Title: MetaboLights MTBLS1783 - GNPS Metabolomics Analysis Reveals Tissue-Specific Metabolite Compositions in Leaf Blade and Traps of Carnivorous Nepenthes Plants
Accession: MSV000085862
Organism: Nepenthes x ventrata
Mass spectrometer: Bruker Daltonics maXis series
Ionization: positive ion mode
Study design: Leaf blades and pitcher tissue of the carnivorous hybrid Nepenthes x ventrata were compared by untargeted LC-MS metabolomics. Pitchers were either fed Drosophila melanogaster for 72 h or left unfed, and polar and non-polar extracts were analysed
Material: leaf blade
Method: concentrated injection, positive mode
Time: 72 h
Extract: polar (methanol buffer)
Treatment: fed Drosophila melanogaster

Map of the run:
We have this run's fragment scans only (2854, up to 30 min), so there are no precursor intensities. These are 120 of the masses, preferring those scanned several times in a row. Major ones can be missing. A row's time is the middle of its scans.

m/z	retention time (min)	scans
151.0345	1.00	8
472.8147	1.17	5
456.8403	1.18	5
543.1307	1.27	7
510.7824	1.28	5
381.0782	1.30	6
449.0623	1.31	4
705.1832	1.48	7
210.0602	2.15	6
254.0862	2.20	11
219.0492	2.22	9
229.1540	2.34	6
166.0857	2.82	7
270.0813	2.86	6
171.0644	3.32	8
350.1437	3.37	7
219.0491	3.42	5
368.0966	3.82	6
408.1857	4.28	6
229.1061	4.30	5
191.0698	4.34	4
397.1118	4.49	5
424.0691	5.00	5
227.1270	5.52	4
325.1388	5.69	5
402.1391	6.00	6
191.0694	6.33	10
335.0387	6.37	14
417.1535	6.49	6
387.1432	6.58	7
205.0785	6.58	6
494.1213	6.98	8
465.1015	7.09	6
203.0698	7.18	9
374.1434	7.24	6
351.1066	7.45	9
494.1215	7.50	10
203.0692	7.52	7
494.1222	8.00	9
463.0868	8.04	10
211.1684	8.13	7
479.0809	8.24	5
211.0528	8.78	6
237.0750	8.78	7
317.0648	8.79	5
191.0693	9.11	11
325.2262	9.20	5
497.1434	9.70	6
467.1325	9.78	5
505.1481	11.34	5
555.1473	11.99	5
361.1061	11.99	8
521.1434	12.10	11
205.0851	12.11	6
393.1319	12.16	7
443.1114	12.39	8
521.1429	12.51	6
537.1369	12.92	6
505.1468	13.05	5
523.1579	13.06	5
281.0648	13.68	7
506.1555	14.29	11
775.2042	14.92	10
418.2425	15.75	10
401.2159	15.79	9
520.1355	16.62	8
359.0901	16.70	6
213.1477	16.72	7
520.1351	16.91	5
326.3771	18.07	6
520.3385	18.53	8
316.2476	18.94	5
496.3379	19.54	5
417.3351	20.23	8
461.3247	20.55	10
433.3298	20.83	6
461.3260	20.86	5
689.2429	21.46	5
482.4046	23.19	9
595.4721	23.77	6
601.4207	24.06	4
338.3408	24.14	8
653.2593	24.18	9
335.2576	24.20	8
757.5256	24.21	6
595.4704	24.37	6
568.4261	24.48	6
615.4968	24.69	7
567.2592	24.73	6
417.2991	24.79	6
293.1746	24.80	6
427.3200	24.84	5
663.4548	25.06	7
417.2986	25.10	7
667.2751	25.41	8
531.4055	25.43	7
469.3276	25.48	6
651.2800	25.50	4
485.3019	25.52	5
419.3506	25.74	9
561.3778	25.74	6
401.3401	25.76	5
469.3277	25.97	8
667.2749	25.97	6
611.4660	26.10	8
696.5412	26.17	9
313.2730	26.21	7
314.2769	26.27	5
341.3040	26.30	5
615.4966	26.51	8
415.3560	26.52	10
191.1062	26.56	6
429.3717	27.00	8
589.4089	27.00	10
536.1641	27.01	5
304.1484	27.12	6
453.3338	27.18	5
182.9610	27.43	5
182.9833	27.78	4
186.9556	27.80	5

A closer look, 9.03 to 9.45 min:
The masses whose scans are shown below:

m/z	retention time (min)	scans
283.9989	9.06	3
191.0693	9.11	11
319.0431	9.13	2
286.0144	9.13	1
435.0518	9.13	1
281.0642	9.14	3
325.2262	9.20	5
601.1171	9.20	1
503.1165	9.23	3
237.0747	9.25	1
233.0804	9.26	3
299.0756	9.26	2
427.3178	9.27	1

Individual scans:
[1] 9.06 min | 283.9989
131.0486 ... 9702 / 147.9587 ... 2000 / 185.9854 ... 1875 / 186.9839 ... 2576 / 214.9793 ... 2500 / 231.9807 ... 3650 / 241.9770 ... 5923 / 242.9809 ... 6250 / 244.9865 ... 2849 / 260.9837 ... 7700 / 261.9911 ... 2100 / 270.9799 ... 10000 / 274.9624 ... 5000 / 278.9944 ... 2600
Likely inorganic or metal-containing ion. Confidence 0.65.

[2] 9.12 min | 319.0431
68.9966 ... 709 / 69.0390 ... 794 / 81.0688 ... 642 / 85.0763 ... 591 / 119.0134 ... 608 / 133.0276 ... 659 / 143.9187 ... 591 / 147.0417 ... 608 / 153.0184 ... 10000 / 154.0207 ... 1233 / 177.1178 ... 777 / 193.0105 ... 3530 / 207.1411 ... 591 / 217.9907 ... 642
Ion formula probably C15H11O8+. Confidence 0.80.
Peak formulas, by exact mass:
- 68.9966 C3HO2+
- 133.0276 C8H5O2+
- 153.0184 C7H5O4+

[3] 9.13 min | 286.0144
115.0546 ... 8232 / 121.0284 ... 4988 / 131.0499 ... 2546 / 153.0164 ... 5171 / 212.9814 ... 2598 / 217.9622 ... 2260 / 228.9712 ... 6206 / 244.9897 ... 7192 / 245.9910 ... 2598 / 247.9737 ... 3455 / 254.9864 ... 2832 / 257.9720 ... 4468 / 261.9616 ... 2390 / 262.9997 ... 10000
No annotation.

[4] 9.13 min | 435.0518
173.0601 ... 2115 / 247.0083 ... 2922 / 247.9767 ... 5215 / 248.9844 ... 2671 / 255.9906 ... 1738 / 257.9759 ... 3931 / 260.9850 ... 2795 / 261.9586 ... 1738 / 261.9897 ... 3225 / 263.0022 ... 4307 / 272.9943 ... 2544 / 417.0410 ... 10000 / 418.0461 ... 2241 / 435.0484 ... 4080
Mass differences fit H2O to 417.0410.

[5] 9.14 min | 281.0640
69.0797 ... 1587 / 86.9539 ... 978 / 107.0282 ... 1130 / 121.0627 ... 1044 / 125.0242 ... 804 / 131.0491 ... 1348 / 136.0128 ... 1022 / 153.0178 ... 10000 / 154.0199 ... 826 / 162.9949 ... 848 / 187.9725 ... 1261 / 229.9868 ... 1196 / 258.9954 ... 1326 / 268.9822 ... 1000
The ion is C13H13O7+. This scan alone may not settle the call. Confidence 0.95.
Peak formulas, by exact mass:
- 131.0491 C9H7O+
- 153.0178 C7H5O4+

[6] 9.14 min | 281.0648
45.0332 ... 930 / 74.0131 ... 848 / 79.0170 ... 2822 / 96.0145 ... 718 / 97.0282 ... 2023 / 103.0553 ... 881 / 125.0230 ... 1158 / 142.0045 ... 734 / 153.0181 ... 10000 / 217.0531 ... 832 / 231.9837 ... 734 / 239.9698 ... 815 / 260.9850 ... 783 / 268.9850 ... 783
Ion formula probably C13H13O7+. Confidence 0.89.
Peak formulas, by exact mass:
- 45.0332 C2H5O+
- 79.0170 C5H3O+
- 97.0282 C5H5O2+
- 125.0230 C6H5O3+
- 153.0181 C7H5O4+

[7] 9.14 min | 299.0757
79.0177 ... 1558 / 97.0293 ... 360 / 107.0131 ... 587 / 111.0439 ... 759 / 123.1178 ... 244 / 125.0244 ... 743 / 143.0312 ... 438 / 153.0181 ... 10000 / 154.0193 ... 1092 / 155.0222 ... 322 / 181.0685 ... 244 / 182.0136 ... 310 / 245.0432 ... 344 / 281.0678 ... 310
Ion formula probably C13H15O8+. This scan alone may not settle the call. Confidence 0.82.
Peak formulas, by exact mass:
- 79.0177 C5H3O+
- 111.0439 C6H7O2+
- 153.0181 C7H5O4+

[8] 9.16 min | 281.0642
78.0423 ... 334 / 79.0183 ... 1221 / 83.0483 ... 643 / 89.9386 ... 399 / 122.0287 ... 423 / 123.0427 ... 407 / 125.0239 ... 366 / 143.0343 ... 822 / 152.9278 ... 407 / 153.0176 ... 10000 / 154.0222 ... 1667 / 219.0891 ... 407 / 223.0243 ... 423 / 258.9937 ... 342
The ion is C13H13O7+. This scan alone may not settle the call. Confidence 0.95.
Peak formulas, by exact mass:
- 79.0183 C5H3O+
- 83.0483 C5H7O+
- 143.0343 C6H7O4+
- 153.0176 C7H5O4+
- 223.0243 C10H7O6+

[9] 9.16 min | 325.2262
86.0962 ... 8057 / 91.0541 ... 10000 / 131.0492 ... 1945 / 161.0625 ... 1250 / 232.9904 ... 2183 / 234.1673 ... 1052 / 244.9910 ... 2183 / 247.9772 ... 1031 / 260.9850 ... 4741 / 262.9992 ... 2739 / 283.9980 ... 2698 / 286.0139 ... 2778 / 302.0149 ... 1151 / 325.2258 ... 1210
The ion is C21H29N2O+. Much of the strong signal is not assigned to this ion.

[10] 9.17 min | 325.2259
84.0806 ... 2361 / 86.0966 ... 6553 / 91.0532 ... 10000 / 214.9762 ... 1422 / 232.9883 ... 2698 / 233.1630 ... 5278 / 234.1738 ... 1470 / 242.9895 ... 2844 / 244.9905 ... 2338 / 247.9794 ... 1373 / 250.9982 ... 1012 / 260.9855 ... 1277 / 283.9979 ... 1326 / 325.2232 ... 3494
The ion is C21H29N2O+. Confidence 1.00.
Peak formulas, by exact mass:
- 84.0806 C5H10N+
- 86.0966 C5H12N+
- 91.0532 C7H7+
- 233.1630 C14H21N2O+
- 325.2232 C21H29N2O+ precursor

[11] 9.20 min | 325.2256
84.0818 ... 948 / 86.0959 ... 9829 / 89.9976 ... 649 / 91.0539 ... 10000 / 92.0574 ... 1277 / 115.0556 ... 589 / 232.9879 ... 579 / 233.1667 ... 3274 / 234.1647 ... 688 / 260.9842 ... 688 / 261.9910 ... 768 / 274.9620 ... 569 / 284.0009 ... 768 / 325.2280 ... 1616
The ion is C21H29N2O+. This scan alone may not settle the call. Confidence 0.96.
Peak formulas, by exact mass:
- 86.0959 C5H12N+
- 91.0539 C7H7+
- 325.2280 C21H29N2O+ precursor

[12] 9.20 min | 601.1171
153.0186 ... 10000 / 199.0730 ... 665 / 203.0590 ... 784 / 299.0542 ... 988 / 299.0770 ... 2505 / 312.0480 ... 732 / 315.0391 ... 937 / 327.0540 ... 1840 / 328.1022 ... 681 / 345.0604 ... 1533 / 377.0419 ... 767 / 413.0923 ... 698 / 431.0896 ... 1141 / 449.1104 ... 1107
The ion is C28H25O15+. Confidence 0.98. Class: Flavonoids.
Peak formulas, by exact mass:
- 153.0186 C7H5O4+
- 299.0542 C16H11O6+
- 299.0770 C13H15O8+
- 327.0540 C10H15O12+
- 345.0604 C17H13O8+

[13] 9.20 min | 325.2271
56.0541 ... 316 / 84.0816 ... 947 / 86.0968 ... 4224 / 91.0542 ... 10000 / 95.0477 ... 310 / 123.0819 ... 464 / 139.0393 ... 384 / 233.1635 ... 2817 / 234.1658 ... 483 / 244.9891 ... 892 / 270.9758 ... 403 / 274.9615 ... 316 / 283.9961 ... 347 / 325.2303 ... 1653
The ion is C21H29N2O+. This scan alone may not settle the call. Confidence 0.98.
Peak formulas, by exact mass:
- 84.0816 C5H10N+
- 86.0968 C5H12N+
- 91.0542 C7H7+
- 233.1635 C14H21N2O+
- 325.2303 C21H29N2O+ precursor

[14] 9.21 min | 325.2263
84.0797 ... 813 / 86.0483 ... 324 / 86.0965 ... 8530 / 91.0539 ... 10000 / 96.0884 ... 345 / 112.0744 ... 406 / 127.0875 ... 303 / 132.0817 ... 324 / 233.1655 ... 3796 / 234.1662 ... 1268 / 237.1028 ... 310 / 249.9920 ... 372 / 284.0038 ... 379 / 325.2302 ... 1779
[M]+ of C21H29N2O: Denatonium, CC[N+](CC)(CC(=O)Nc1c(C)cccc1C)Cc1ccccc1, or an isomer much like it. Confidence 0.93. Class: Carboxylic acids and derivatives.
Peak formulas, by exact mass:
- 84.0797 C5H10N+
- 86.0965 C5H12N+
- 91.0539 C7H7+
- 233.1655 C14H21N2O+
- 325.2302 C21H29N2O+ precursor
Candidates for C21H29N2O [M]+, with the chance of each:
- Denatonium, CC[N+](CC)(CC(=O)Nc1c(C)cccc1C)Cc1ccccc1 (44%)
- something else (56%)

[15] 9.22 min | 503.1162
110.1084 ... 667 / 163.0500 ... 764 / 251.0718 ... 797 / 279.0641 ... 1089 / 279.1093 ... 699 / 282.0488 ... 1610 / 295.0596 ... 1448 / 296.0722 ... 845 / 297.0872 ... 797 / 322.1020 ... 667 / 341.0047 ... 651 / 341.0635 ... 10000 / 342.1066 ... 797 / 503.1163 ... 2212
C24H23O12+; most likely C24H22O12 as [M+H]+. No structure assigned. Confidence 0.77.
Peak formulas, by exact mass:
- 279.0641 C17H11O4+
- 295.0596 C17H11O5+
- 341.0635 C18H13O7+
- 503.1163 C24H23O12+ precursor
Candidates for C24H22O12 [M+H]+, with the chance of each:
- O=C(O)C1=CC2=C(OC3OC(CO)C(O)C(O)C3O)C(c3ccc(O)cc3)Oc3cc(O)cc(c32)O1 (13%)
- Cc1cc2c(OC3OC(CO)C(O)C(O)C3O)c(-c3cc(O)c(O)c(O)c3)oc3cc(=O)cc(o1)c32 (10%)
- something else (77%)

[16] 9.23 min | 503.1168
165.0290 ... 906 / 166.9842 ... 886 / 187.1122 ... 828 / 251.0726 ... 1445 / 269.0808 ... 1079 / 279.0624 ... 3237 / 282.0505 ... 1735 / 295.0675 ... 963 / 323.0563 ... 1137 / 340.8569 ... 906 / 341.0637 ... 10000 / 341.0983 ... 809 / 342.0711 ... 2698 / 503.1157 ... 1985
Ion formula probably C24H23O12+. This scan alone may not settle the call. Confidence 0.74.
Peak formulas, by exact mass:
- 187.1122 C13H15O+
- 269.0808 C16H13O4+
- 282.0505 C16H10O5+•
- 341.0637 C18H13O7+
- 342.0711 C18H14O7+•
- 503.1157 C24H23O12+ precursor
Candidates for C24H22O12 [M+H]+, with the chance of each:
- O=C(O)C1=CC2=C(OC3OC(CO)C(O)C(O)C3O)C(c3ccc(O)cc3)Oc3cc(O)cc(c32)O1 (10%)
- Cc1cc2c(OC3OC(CO)C(O)C(O)C3O)c(-c3cc(O)c(O)c(O)c3)oc3cc(=O)cc(o1)c32 (9%)
- something else (81%)

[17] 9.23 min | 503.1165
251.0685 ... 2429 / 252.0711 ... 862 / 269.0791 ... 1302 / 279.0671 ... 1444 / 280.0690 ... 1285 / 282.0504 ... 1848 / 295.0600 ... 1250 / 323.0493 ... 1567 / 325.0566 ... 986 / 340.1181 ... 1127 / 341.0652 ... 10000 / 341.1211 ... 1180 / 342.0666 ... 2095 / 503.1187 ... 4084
Ion formula probably C24H23O12+. This scan alone may not settle the call. Confidence 0.74.
Peak formulas, by exact mass:
- 251.0685 C16H11O3+
- 269.0791 C16H13O4+
- 282.0504 C16H10O5+•
- 295.0600 C17H11O5+
- 325.0566 C14H13O9+
- 341.0652 C18H13O7+
- 503.1187 C24H23O12+ precursor
Candidates for C24H22O12 [M+H]+, with the chance of each:
- O=C(O)C1=CC2=C(OC3OC(CO)C(O)C(O)C3O)C(c3ccc(O)cc3)Oc3cc(O)cc(c32)O1 (10%)
- Cc1cc2c(OC3OC(CO)C(O)C(O)C3O)c(-c3cc(O)c(O)c(O)c3)oc3cc(=O)cc(o1)c32 (9%)
- something else (81%)

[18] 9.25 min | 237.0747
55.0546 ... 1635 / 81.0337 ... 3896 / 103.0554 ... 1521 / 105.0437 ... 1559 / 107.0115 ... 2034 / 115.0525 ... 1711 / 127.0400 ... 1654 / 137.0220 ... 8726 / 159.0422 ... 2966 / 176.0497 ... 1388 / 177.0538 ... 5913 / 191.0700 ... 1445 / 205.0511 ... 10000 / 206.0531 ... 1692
The ion is C12H13O5+.

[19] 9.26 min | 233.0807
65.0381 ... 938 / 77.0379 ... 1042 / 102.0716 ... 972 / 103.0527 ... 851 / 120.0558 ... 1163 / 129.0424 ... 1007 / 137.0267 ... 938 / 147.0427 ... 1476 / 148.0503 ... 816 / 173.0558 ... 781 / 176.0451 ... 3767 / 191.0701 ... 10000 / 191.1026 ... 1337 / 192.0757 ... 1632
C13H13O4+; most likely C13H12O4 as [M+H]+. No structure assigned. This scan alone may not settle the call. Confidence 0.89.
Peak formulas, by exact mass:
- 65.0381 C5H5+
- 77.0379 C6H5+
- 120.0558 C8H8O+•
- 191.0701 C11H11O3+

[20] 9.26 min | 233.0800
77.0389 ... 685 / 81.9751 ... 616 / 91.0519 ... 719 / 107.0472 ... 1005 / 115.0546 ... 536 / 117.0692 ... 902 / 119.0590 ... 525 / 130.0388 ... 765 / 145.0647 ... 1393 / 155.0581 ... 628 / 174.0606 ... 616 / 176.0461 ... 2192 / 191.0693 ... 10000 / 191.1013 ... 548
C13H13O4+; most likely C13H12O4 as [M+H]+. No structure assigned. This scan alone may not settle the call. Confidence 0.89.
Peak formulas, by exact mass:
- 77.0389 C6H5+
- 115.0546 C9H7+
- 117.0692 C9H9+
- 145.0647 C10H9O+
- 176.0461 C10H8O3+•
- 191.0693 C11H11O3+

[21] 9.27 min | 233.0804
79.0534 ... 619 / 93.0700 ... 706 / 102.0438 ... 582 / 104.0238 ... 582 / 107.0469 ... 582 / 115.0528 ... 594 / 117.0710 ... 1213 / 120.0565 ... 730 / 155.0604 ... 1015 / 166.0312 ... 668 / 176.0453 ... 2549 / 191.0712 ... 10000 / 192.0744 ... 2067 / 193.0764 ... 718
The ion is C13H13O4+. This scan alone may not settle the call.

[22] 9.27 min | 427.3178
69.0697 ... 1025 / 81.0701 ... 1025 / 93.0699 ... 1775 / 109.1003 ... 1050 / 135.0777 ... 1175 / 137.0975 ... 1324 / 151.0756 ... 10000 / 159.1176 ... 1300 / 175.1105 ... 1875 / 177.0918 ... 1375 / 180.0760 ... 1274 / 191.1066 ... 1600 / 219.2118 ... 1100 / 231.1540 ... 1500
Fragments with one fitting formula: 109.1003 C8H13+, 93.0699 C7H9+, 81.0701 C6H9+, 69.0697 C5H9+.

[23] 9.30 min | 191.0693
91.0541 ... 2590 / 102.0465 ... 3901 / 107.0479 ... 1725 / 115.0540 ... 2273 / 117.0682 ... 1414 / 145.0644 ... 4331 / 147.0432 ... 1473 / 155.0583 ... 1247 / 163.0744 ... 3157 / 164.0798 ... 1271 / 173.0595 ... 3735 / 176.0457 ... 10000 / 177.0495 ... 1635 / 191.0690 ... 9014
The ion is C11H11O3+. Confidence 1.00.
Peak formulas, by exact mass:
- 91.0541 C7H7+
- 102.0465 C8H6+•
- 115.0540 C9H7+
- 145.0644 C10H9O+
- 147.0432 C9H7O2+
- 163.0744 C10H11O2+
- 173.0595 C11H9O2+
- 176.0457 C10H8O3+•
- 191.0690 C11H11O3+ precursor

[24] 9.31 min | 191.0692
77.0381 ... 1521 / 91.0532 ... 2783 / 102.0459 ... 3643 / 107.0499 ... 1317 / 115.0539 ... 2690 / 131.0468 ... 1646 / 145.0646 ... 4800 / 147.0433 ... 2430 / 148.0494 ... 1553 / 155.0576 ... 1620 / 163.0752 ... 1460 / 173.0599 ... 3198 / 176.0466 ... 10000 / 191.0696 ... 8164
C11H11O3+; most likely C11H10O3 as [M+H]+. No structure assigned. Confidence 0.97.
Peak formulas, by exact mass:
- 77.0381 C6H5+
- 91.0532 C7H7+
- 102.0459 C8H6+•
- 115.0539 C9H7+
- 145.0646 C10H9O+
- 147.0433 C9H7O2+
- 163.0752 C10H11O2+
- 173.0599 C11H9O2+
- 176.0466 C10H8O3+•
- 191.0696 C11H11O3+ precursor

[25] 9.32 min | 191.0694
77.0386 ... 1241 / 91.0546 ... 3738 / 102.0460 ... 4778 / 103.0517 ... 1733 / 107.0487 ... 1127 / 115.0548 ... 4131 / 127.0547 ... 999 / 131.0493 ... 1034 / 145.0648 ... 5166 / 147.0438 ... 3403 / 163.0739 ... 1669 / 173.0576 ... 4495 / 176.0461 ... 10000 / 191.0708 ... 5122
The ion is C11H11O3+. Confidence 1.00.
Peak formulas, by exact mass:
- 77.0386 C6H5+
- 91.0546 C7H7+
- 102.0460 C8H6+•
- 107.0487 C7H7O+
- 115.0548 C9H7+
- 127.0547 C10H7+
- 131.0493 C9H7O+
- 145.0648 C10H9O+
- 147.0438 C9H7O2+
- 176.0461 C10H8O3+•
- 191.0708 C11H11O3+ precursor

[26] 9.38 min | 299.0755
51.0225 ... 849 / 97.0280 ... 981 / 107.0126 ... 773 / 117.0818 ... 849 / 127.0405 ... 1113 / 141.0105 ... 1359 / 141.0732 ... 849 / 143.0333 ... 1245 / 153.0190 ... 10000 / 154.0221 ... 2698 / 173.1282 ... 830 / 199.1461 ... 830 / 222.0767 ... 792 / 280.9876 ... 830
Ion formula probably C13H15O8+.

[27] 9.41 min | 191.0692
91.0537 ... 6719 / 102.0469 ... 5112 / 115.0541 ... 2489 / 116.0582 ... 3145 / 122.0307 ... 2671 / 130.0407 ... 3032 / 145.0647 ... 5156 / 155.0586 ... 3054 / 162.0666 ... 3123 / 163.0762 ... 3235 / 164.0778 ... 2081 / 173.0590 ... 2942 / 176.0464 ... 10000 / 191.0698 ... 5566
C11H11O3+; most likely C11H10O3 as [M+H]+. No structure assigned. Confidence 0.92.
Peak formulas, by exact mass:
- 91.0537 C7H7+
- 102.0469 C8H6+•
- 115.0541 C9H7+
- 130.0407 C9H6O+•
- 145.0647 C10H9O+
- 162.0666 C10H10O2+•
- 173.0590 C11H9O2+
- 176.0464 C10H8O3+•
- 191.0698 C11H11O3+ precursor

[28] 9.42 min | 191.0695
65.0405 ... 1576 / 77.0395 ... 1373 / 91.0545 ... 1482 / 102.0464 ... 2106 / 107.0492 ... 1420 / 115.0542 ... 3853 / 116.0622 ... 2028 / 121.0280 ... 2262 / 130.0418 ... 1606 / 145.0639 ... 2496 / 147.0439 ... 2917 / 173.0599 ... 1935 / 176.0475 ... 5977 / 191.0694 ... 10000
C11H11O3+; most likely C11H10O3 as [M+H]+. No structure assigned.

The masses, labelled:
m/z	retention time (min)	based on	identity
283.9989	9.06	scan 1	probably an inorganic or metal-containing ion
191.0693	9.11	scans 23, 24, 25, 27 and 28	probably C11H10O3 [M+H]+
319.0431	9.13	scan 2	tentatively C15H11O8+
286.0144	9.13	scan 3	unassigned
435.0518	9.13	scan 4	unassigned
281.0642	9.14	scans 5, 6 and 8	probably C13H13O7+
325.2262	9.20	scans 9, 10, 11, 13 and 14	Denatonium or an isomer, C21H29N2O [M]+, usually a lab contaminant
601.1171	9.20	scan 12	C28H25O15+
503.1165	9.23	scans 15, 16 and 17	probably C24H22O12 [M+H]+
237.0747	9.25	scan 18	probably C12H13O5+
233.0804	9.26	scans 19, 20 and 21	probably C13H12O4 [M+H]+
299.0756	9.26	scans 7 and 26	tentatively C13H15O8+
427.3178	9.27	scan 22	unassigned